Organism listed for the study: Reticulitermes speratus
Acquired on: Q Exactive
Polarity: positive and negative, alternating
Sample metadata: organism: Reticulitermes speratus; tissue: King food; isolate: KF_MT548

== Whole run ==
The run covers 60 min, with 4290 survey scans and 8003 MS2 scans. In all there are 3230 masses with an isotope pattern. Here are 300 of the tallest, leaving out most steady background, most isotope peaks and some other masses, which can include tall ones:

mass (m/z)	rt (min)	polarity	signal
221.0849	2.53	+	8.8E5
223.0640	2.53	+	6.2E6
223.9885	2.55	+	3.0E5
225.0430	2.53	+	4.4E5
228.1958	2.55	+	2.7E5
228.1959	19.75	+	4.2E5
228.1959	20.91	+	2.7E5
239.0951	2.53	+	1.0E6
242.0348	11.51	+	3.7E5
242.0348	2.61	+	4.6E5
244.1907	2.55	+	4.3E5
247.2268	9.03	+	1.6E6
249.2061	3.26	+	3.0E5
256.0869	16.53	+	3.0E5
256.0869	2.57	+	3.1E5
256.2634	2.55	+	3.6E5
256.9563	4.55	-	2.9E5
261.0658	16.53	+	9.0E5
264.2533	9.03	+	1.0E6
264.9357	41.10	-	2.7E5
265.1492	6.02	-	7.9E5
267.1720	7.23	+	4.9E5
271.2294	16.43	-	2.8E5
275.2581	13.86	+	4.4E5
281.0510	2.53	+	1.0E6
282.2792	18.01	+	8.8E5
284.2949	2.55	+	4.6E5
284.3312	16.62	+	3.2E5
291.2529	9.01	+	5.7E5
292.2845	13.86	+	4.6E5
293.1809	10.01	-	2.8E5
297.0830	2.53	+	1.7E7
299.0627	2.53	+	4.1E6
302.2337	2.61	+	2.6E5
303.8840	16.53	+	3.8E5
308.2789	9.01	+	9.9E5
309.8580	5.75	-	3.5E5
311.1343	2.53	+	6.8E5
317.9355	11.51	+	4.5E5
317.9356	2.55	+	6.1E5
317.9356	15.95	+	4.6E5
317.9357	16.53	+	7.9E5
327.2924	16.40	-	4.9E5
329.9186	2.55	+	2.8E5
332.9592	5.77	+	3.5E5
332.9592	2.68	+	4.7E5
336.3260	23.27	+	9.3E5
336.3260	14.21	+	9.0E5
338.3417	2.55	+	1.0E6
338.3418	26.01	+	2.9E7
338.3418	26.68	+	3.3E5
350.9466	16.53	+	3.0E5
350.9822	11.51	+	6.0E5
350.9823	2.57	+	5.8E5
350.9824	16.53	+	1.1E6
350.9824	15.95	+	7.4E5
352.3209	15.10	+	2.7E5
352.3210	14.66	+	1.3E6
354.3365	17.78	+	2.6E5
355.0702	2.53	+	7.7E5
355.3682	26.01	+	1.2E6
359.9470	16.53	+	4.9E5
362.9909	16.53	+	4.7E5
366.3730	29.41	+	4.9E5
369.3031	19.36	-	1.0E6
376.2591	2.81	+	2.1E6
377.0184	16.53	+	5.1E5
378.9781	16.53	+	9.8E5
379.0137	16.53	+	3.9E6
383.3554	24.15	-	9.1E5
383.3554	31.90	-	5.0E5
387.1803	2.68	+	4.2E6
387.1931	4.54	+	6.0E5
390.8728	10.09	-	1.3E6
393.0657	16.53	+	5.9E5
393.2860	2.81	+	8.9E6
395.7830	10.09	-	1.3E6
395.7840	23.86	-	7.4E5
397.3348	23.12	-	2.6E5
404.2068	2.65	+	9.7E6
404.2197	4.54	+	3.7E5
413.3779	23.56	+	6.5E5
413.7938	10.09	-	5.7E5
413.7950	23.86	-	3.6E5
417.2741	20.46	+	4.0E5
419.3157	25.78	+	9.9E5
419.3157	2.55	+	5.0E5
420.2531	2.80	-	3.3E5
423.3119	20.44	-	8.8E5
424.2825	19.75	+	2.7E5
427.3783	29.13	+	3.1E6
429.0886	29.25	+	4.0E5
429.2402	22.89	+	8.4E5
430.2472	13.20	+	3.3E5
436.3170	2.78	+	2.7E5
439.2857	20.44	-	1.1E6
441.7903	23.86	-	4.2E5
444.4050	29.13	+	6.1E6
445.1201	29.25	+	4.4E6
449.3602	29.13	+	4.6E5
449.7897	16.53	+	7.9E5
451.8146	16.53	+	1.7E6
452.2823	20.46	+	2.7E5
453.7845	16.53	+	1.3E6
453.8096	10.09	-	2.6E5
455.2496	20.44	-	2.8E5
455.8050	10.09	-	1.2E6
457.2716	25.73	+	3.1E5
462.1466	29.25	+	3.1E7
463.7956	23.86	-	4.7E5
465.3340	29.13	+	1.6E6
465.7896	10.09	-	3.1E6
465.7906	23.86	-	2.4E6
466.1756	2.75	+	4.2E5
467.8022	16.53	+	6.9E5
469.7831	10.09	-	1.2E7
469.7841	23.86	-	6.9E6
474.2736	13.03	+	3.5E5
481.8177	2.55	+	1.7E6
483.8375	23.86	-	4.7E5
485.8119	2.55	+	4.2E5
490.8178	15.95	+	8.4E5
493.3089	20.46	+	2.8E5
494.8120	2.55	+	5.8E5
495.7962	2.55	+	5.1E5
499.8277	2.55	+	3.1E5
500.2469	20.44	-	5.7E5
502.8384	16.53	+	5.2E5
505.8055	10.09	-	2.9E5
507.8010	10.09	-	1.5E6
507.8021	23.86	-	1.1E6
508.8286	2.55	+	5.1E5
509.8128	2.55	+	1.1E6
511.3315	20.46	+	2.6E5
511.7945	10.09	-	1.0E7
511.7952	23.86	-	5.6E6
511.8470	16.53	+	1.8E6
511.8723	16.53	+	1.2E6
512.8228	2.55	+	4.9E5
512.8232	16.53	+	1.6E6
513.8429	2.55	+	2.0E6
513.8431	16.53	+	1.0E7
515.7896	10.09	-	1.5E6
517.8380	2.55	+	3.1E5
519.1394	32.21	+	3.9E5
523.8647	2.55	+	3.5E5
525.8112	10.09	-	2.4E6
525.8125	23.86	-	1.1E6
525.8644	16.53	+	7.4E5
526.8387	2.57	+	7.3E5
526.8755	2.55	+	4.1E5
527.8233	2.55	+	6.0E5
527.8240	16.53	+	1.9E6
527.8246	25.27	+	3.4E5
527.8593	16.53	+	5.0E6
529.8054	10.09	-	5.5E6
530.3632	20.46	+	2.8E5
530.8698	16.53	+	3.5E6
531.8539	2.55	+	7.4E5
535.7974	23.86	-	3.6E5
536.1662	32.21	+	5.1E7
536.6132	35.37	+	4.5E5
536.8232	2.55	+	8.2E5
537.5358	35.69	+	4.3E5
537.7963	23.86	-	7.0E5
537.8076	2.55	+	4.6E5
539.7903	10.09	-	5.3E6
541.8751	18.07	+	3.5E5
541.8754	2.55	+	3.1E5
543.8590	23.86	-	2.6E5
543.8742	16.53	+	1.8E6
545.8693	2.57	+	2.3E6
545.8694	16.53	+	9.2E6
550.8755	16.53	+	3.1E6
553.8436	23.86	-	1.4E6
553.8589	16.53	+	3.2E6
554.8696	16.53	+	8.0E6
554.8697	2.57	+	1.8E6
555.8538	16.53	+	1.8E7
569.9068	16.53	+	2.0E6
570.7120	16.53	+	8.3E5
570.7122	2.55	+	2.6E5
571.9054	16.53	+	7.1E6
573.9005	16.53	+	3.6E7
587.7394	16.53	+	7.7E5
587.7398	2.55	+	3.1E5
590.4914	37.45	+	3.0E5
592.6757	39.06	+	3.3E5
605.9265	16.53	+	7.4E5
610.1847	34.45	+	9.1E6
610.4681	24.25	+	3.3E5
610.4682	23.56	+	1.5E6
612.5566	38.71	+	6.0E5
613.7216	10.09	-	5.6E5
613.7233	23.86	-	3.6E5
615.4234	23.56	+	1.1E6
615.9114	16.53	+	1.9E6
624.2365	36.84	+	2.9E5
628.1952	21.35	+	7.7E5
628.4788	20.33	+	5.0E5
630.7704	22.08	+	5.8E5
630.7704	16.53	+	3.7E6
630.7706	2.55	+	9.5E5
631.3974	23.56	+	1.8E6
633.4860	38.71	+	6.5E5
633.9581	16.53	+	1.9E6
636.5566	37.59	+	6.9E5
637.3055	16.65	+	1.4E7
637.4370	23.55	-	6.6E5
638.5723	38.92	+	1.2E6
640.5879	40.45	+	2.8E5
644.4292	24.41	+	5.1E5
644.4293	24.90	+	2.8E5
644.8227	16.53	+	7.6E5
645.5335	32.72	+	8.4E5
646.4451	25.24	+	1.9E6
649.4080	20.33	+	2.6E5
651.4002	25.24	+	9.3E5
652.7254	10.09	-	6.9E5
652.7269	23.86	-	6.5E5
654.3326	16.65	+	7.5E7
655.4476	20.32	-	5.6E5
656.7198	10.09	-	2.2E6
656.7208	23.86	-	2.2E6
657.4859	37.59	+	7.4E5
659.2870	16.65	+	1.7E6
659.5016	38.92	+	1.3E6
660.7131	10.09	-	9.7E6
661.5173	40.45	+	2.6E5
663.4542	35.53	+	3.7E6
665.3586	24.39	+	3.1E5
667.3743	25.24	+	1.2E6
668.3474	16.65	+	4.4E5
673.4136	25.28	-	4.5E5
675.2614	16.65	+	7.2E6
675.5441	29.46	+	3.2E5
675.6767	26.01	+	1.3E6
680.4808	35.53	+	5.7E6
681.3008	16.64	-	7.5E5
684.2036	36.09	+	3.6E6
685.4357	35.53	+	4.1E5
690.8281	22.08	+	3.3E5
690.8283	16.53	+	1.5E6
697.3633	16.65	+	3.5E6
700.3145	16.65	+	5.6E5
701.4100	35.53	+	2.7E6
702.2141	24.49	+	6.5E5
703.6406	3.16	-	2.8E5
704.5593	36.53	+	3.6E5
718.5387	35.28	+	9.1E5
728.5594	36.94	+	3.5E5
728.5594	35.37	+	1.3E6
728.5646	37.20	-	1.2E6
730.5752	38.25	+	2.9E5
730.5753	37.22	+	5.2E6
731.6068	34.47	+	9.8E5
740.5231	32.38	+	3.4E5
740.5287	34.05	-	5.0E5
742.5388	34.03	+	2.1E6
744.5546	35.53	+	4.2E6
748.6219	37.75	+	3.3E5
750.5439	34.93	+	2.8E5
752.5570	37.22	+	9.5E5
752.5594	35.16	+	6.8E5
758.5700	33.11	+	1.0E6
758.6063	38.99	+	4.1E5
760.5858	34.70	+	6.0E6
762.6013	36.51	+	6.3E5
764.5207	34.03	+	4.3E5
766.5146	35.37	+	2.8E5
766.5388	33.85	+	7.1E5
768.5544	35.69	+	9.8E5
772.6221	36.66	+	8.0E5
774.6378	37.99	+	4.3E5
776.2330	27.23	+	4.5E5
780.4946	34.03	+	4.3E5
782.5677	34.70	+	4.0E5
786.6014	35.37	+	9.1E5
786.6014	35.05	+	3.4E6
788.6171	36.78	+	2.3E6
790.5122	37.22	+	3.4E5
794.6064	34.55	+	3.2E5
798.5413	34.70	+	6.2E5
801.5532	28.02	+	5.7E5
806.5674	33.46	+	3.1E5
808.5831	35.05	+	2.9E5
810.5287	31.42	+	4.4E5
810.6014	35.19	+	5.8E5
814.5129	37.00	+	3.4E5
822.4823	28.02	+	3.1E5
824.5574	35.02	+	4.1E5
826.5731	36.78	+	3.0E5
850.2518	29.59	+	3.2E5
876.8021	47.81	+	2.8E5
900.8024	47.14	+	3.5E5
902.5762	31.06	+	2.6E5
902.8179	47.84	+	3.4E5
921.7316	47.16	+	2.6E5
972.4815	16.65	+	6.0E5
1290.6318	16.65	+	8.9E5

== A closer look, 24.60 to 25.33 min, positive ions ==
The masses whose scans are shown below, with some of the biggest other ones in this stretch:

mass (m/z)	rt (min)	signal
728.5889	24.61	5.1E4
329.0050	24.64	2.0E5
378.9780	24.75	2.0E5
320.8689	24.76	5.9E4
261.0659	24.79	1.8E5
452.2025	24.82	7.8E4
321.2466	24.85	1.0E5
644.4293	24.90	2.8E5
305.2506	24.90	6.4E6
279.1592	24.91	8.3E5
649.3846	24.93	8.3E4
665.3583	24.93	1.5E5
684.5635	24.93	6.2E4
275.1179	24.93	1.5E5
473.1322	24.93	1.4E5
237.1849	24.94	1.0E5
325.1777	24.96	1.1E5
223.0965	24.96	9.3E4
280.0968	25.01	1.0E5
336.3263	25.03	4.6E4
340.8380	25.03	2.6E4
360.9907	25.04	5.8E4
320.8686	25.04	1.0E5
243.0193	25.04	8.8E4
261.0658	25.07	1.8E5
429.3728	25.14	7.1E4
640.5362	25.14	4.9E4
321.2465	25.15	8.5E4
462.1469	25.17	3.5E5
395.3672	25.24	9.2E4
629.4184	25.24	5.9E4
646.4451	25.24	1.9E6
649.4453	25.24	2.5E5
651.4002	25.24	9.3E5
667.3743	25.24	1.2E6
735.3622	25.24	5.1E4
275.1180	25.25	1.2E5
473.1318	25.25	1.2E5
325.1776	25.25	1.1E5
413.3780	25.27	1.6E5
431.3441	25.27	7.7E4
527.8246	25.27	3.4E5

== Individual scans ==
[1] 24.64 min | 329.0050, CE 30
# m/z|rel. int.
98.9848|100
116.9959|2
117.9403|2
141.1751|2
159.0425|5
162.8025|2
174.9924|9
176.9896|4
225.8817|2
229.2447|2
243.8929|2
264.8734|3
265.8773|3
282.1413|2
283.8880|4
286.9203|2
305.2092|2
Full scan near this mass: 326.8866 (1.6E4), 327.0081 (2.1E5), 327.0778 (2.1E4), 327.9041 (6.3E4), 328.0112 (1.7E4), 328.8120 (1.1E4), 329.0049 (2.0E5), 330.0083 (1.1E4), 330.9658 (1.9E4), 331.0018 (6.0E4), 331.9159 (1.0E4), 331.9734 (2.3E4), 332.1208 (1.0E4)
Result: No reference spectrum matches. Candidate ion formulas, none certain: C7H11ClN4O7P+, score 0.10; C6H11N4O8P2+, score 0.09.

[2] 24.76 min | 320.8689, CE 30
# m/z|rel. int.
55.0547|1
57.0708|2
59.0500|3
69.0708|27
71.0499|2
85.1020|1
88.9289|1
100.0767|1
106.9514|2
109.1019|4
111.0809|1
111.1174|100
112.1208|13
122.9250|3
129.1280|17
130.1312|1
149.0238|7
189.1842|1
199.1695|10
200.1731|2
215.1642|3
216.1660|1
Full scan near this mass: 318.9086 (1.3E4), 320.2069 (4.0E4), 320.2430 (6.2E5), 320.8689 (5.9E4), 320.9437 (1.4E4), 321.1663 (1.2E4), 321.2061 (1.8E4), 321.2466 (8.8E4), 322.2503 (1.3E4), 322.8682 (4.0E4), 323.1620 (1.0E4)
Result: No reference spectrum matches. No formula scored well. The spectrum may be mixed.

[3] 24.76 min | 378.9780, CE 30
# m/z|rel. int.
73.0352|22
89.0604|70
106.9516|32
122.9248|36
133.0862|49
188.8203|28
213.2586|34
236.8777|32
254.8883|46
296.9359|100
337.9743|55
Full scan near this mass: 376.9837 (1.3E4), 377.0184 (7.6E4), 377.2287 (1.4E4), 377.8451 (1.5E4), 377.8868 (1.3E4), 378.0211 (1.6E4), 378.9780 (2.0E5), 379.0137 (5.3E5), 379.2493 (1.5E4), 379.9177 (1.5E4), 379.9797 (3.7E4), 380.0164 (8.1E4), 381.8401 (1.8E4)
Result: Reads as inorganic or metal-containing ion. The spectrum may be mixed.

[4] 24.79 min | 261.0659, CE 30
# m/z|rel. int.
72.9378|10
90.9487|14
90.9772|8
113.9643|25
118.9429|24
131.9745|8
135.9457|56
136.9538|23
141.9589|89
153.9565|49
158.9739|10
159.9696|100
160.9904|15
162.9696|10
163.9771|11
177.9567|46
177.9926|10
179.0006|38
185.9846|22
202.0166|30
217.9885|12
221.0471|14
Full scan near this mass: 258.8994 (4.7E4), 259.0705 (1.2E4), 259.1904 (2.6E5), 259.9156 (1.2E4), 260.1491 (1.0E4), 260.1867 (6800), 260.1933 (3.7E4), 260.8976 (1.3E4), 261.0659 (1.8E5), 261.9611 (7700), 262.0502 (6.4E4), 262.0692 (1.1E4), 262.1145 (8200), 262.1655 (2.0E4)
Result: Likely iron adduct ion: FeC9H19NO4+.

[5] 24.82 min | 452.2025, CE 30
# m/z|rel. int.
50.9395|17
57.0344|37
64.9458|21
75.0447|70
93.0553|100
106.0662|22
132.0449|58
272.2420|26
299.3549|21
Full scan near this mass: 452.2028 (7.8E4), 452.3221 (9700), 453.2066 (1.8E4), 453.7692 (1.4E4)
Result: Likely formula C21H26N2O8 ([M+NH4]+, ion C21H30N3O8+). Class: Benzene and substituted derivatives. This scan alone may not settle the call.
Peaks:
- 57.0344 C3H5O+
- 75.0447 C3H7O2+
- 93.0553 C3H9O3+
- 106.0662 C7H8N+
- 132.0449 C8H6NO+
Possible structures for C21H26N2O8 [M+NH4]+ (probability):
- 17% O=C(Nc1ccc(Cc2ccc(NC(=O)OCC(O)CO)cc2)cc1)OCC(O)CO (in silico)
- 5% O=C(Nc1ccc(Cc2ccc(NC(=O)OC(CO)CO)cc2)cc1)OC(CO)CO
- 78% something else

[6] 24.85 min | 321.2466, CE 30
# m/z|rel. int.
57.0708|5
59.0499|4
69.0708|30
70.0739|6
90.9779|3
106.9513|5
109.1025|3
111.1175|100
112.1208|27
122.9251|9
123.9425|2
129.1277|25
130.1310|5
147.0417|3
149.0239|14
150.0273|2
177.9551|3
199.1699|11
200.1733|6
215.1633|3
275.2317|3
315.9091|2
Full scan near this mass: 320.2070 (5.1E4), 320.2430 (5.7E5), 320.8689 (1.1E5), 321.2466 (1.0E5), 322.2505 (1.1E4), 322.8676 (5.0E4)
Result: Likely formula C16H30O5 ([M+NH4]+, ion C16H34NO5+). What was isolated is the M+1 isotope of that ion. The spectrum may be mixed.

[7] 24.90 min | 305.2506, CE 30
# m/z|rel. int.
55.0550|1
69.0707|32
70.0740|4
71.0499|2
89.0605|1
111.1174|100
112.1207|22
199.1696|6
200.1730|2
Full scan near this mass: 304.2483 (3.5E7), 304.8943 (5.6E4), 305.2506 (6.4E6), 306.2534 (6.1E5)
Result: Best ion formula, uncertain: C16H34NO4+. What was isolated is the M+1 isotope of that ion.

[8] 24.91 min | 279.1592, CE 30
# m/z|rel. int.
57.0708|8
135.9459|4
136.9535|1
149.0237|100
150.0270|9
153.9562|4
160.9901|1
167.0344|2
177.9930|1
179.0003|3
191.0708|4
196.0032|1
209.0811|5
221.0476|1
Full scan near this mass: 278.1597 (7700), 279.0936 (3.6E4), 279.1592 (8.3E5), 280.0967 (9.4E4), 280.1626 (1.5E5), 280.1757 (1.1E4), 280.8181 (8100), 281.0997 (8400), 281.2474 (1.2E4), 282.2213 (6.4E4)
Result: [M+H]+ of C16H22O4; a weak lead is Dibutyl phthalate, CCCCOC(=O)c1ccccc1C(=O)OCCCC or something close to it.
Peaks:
- 57.0708 C4H9+
- 149.0237 C8H5O3+
- 209.0811 C11H13O4+ (C5H10 lost)

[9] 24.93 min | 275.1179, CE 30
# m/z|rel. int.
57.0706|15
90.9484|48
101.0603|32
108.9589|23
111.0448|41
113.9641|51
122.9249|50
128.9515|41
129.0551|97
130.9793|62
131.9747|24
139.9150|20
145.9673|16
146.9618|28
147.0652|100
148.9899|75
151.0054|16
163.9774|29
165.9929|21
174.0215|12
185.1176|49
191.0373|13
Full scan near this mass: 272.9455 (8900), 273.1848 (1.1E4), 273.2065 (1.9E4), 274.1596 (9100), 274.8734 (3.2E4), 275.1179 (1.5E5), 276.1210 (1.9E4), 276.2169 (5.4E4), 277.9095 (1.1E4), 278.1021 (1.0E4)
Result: Likely iron adduct ion: FeC11H25NO3+.

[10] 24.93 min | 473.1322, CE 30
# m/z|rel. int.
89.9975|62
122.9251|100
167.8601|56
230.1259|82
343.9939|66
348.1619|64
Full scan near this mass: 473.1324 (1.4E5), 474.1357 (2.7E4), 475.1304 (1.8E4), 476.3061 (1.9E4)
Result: The ion is C21H26KN2O8+. This ion alone may not settle the call.

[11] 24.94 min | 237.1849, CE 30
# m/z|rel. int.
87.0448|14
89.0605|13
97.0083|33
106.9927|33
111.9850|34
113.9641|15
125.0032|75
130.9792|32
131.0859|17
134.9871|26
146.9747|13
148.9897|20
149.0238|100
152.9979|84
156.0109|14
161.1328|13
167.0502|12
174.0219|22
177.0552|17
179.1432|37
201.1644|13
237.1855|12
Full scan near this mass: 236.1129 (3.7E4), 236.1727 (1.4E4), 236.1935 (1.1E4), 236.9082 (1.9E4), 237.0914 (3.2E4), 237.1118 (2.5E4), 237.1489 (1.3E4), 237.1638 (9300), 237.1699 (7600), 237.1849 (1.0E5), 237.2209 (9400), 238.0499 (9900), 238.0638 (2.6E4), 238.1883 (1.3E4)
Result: Best ion formula, uncertain: C15H25O2+. This spectrum alone may not be enough to confirm it. Much of the strong signal is not assigned to this ion. The spectrum may be mixed.

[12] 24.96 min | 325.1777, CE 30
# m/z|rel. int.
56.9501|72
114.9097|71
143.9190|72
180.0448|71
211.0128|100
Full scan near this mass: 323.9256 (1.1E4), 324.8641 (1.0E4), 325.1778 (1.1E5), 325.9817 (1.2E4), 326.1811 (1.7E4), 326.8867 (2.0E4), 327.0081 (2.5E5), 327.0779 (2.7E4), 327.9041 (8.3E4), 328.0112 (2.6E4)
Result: The ion is C16H30KO4+. This ion alone may not settle the call. Much of the strong signal is not assigned to this ion.

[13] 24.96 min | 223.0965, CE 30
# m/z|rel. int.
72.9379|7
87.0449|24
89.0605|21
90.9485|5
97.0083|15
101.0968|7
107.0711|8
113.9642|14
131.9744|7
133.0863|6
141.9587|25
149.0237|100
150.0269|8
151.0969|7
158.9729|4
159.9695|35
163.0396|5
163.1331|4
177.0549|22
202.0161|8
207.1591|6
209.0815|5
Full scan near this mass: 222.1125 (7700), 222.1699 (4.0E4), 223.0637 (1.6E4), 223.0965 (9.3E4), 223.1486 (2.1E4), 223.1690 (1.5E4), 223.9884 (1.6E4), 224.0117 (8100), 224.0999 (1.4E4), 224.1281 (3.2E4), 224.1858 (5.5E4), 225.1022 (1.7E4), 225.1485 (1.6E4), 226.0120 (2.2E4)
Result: [M+H]+ of C12H14O4; probably Diethyl phthalate, CCOC(=O)c1ccccc1C(=O)OCC or a near isomer. Class: Benzene and substituted derivatives.
Peaks:
- 87.0449 C4H7O2+
- 89.0605 C4H9O2+
- 107.0711 C4H11O3+
- 149.0237 C8H5O3+ (C4H10O lost)
- 163.0396 C9H7O3+ (C3H8O lost)
- 177.0549 C10H9O3+ (C2H6O lost)
- 209.0815 C11H13O4+ (CH2 lost)
Possible structures for C12H14O4 [M+H]+ (probability):
- 44% Diethyl phthalate, CCOC(=O)c1ccccc1C(=O)OCC
- 56% something else

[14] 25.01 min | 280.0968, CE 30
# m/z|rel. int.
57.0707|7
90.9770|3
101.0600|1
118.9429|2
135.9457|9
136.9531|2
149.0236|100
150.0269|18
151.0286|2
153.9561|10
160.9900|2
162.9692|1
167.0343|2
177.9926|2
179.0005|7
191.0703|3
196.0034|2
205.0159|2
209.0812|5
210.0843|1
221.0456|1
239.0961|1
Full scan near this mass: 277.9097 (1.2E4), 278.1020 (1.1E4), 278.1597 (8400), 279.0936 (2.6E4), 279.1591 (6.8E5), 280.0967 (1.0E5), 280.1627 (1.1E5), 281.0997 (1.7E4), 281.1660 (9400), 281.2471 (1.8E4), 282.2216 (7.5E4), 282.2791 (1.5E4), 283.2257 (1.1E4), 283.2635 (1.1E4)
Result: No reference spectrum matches. Candidate ion formulas, none certain: C17H14NO3+, score 0.72. The first would be C17H13NO3 as [M+H]+. The spectrum may be mixed.

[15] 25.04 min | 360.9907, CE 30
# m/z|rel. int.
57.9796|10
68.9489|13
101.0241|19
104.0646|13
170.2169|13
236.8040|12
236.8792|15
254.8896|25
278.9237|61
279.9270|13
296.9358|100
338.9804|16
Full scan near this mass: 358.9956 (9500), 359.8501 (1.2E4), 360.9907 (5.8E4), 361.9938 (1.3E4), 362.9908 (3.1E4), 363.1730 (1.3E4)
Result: Reads as inorganic or metal-containing ion.

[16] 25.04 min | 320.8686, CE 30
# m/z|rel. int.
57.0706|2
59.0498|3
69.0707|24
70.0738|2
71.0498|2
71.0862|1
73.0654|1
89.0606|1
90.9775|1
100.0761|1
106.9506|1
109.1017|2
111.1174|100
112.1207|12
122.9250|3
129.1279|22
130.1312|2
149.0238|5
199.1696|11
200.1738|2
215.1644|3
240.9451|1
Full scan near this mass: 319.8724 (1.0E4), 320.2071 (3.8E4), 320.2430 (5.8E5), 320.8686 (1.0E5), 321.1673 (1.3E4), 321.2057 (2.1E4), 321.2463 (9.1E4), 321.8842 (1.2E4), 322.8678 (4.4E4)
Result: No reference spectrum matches. No formula scored well. The spectrum may be mixed.

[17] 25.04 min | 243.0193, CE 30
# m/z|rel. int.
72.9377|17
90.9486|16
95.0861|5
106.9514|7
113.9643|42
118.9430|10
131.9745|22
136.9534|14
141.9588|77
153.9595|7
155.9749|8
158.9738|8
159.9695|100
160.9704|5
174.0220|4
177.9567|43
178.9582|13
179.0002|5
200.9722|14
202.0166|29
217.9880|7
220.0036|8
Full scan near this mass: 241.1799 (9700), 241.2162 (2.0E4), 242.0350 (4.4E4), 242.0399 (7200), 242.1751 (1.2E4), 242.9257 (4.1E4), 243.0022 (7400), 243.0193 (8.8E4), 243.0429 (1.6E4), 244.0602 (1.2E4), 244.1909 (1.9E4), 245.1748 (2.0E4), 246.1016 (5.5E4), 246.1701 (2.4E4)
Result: Reads as inorganic or metal-containing ion.

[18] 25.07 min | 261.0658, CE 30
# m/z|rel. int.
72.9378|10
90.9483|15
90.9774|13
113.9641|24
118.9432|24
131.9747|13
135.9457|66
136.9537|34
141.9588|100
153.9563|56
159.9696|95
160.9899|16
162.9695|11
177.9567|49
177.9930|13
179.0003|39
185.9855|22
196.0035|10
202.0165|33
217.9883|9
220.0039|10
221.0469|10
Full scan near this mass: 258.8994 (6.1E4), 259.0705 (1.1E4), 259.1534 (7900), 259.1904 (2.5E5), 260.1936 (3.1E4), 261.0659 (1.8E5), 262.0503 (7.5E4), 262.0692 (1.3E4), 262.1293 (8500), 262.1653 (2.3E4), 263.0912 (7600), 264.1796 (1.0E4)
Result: Likely iron adduct ion: FeC9H19NO4+.

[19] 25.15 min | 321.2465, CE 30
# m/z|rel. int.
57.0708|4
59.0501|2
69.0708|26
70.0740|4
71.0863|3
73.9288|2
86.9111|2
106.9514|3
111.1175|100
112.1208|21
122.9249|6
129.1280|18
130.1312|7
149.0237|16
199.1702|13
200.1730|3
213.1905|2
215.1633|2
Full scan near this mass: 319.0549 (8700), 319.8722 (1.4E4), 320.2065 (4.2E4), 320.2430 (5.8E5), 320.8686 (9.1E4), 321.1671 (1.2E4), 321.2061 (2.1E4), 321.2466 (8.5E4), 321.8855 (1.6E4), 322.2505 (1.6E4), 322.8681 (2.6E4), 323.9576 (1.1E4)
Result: Likely formula C16H30O5 ([M+NH4]+, ion C16H34NO5+). What was isolated is the M+1 isotope of that ion. The spectrum may be mixed.

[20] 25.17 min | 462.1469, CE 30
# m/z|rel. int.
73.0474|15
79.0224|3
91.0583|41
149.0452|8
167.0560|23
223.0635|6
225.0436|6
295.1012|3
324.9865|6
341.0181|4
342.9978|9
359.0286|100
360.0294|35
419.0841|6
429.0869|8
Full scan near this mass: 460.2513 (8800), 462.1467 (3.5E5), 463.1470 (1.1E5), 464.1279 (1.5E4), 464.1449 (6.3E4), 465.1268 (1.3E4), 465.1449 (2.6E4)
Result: Reads as siloxane background ion.

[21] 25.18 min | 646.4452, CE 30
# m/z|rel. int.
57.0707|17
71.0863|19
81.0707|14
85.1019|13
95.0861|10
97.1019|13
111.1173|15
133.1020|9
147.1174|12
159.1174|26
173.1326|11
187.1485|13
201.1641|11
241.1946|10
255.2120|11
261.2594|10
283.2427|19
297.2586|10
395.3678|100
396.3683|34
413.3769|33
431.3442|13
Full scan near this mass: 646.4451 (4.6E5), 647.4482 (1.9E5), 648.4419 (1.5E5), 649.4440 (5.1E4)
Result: Likely formula C35H61ClO7 ([M+NH4]+, ion C35H65ClNO7+). This ion alone may not settle the call.
Peaks:
- 57.0707 C4H9+
- 71.0863 C5H11+
- 81.0707 C6H9+
- 85.1019 C6H13+
- 95.0861 C7H11+
- 97.1019 C7H13+
- 111.1173 C8H15+
- 133.1020 C10H13+
- 147.1174 C11H15+
- 159.1174 C12H15+
- 173.1326 C13H17+
- 187.1485 C14H19+
- 201.1641 C15H21+
- 255.2120 C19H27+
- 283.2427 C21H31+
- 297.2586 C22H33+

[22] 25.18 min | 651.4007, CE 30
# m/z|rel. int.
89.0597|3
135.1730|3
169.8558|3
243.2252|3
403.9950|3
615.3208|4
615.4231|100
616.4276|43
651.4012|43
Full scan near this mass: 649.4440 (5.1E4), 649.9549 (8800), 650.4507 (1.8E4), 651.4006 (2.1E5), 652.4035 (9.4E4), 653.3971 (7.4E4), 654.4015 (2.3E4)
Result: Elutes with scan 21, and together they fit one molecule, C35H61ClO7, as [M+NH4]+ there and [M+Na]+ here. So this ion is probably C35H61ClNaO7+.
Peaks:
- 615.4231 C35H60NaO7+ (HCl lost)
- 651.4012 C35H61ClNaO7+ (precursor)
Possible structures for C35H61ClO7 [M+Na]+ (probability):
- 46% CCC(CCC(C)C1CCC2C3CC(Cl)C4(O)CC(OC5OC(CO)C(O)C(O)C5O)CCC4(C)C3CCC12C)C(C)C
- 54% something else

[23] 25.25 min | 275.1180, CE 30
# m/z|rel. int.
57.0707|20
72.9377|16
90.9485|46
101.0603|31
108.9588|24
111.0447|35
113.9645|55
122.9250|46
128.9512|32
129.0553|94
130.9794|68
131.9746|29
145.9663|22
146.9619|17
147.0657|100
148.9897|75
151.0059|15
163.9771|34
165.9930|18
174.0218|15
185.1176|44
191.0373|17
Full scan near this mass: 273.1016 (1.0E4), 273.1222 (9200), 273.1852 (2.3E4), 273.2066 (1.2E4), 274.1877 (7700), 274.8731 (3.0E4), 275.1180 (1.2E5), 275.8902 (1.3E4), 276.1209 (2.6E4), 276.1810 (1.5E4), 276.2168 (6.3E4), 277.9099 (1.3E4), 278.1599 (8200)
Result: Likely iron adduct ion: FeC11H25NO3+.

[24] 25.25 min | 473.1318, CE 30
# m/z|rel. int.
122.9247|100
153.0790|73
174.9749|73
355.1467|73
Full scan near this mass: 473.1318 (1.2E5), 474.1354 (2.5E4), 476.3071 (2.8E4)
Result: The ion is C21H26KN2O8+. This ion alone may not settle the call.

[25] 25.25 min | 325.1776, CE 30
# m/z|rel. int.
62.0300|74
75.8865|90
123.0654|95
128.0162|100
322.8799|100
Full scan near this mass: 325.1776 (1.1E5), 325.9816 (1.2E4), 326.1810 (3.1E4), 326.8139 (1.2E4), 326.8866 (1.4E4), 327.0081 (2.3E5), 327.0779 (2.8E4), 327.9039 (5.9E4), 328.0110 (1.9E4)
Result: The ion is C16H30KO4+. This ion alone may not settle the call. Much of the strong signal is not assigned to this ion.

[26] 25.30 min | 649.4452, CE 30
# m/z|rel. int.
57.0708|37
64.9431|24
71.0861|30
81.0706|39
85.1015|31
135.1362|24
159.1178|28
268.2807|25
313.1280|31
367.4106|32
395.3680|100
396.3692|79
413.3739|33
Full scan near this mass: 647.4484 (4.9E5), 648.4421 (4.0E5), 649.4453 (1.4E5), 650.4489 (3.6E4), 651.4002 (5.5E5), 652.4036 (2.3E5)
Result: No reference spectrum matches. No formula scored well.

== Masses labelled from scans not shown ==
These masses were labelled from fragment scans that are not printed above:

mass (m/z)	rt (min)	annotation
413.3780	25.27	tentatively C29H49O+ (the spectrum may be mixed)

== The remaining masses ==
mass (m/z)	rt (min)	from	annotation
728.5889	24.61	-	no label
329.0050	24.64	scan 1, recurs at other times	no label (perhaps background, or a peak's tail)
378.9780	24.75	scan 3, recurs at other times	probably an inorganic or metal-containing ion (perhaps background, or a peak's tail)
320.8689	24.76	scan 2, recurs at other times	no label (perhaps background, or a peak's tail)
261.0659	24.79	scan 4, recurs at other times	probably an iron adduct ion (perhaps background, or a peak's tail)
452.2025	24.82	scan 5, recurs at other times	probably C21H26N2O8 [M+NH4]+ (perhaps background, or a peak's tail)
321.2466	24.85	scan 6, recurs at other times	perhaps an isotope peak of C16H34NO5+ (perhaps background, or a peak's tail)
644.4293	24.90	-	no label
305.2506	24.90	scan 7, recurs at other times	perhaps an isotope peak of C16H34NO4+ (perhaps background, or a peak's tail)
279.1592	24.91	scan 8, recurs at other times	tentatively Dibutyl phthalate or an isomer, C16H22O4 [M+H]+, usually a lab contaminant (perhaps background, or a peak's tail)
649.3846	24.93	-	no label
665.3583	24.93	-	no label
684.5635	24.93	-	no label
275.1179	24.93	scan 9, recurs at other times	probably an iron adduct ion (perhaps background, or a peak's tail)
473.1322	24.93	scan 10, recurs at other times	probably C21H26KN2O8+ (perhaps background, or a peak's tail)
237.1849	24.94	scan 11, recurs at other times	tentatively C15H25O2+ (the spectrum may be mixed) (perhaps background, or a peak's tail)
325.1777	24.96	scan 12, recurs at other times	probably C16H30KO4+ (the spectrum may be mixed) (perhaps background, or a peak's tail)
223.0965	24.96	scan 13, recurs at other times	likely Diethyl phthalate or an isomer, C12H14O4 [M+H]+, usually a lab contaminant (perhaps background, or a peak's tail)
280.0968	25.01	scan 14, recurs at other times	no label (perhaps background, or a peak's tail)
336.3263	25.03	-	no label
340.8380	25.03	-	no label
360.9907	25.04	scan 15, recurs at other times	probably an inorganic or metal-containing ion (perhaps background, or a peak's tail)
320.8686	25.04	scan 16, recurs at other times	no label (perhaps background, or a peak's tail)
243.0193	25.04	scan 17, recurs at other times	probably an inorganic or metal-containing ion (perhaps background, or a peak's tail)
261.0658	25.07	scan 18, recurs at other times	probably an iron adduct ion (perhaps background, or a peak's tail)
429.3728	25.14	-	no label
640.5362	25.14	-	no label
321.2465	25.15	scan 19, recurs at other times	perhaps an isotope peak of C16H34NO5+ (perhaps background, or a peak's tail)
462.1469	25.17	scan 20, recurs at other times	probably a siloxane background ion (perhaps background, or a peak's tail)
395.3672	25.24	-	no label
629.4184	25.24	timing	probably [M+H]+ of the molecule that gives 646.4451 (C35H61ClO7)
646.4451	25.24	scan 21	probably C35H61ClO7 [M+NH4]+
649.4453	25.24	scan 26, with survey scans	probably an isotope peak of 646.4451
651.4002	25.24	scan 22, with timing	probably [M+Na]+ of the molecule that gives 646.4451 (C35H61ClO7)
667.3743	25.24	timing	probably [M+K]+ of the molecule that gives 646.4451 (C35H61ClO7)
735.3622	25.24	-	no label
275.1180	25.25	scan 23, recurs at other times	probably an iron adduct ion (perhaps background, or a peak's tail)
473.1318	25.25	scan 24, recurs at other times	probably C21H26KN2O8+ (perhaps background, or a peak's tail)
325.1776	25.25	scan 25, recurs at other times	probably C16H30KO4+ (the spectrum may be mixed) (perhaps background, or a peak's tail)
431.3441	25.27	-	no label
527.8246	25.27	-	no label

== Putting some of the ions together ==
- At 25.24 min, 4 masses probably come from one molecule, C35H61ClO7: 646.4451 [M+NH4]+, 629.4184 [M+H]+, 651.4002 [M+Na]+ and 667.3743 [M+K]+.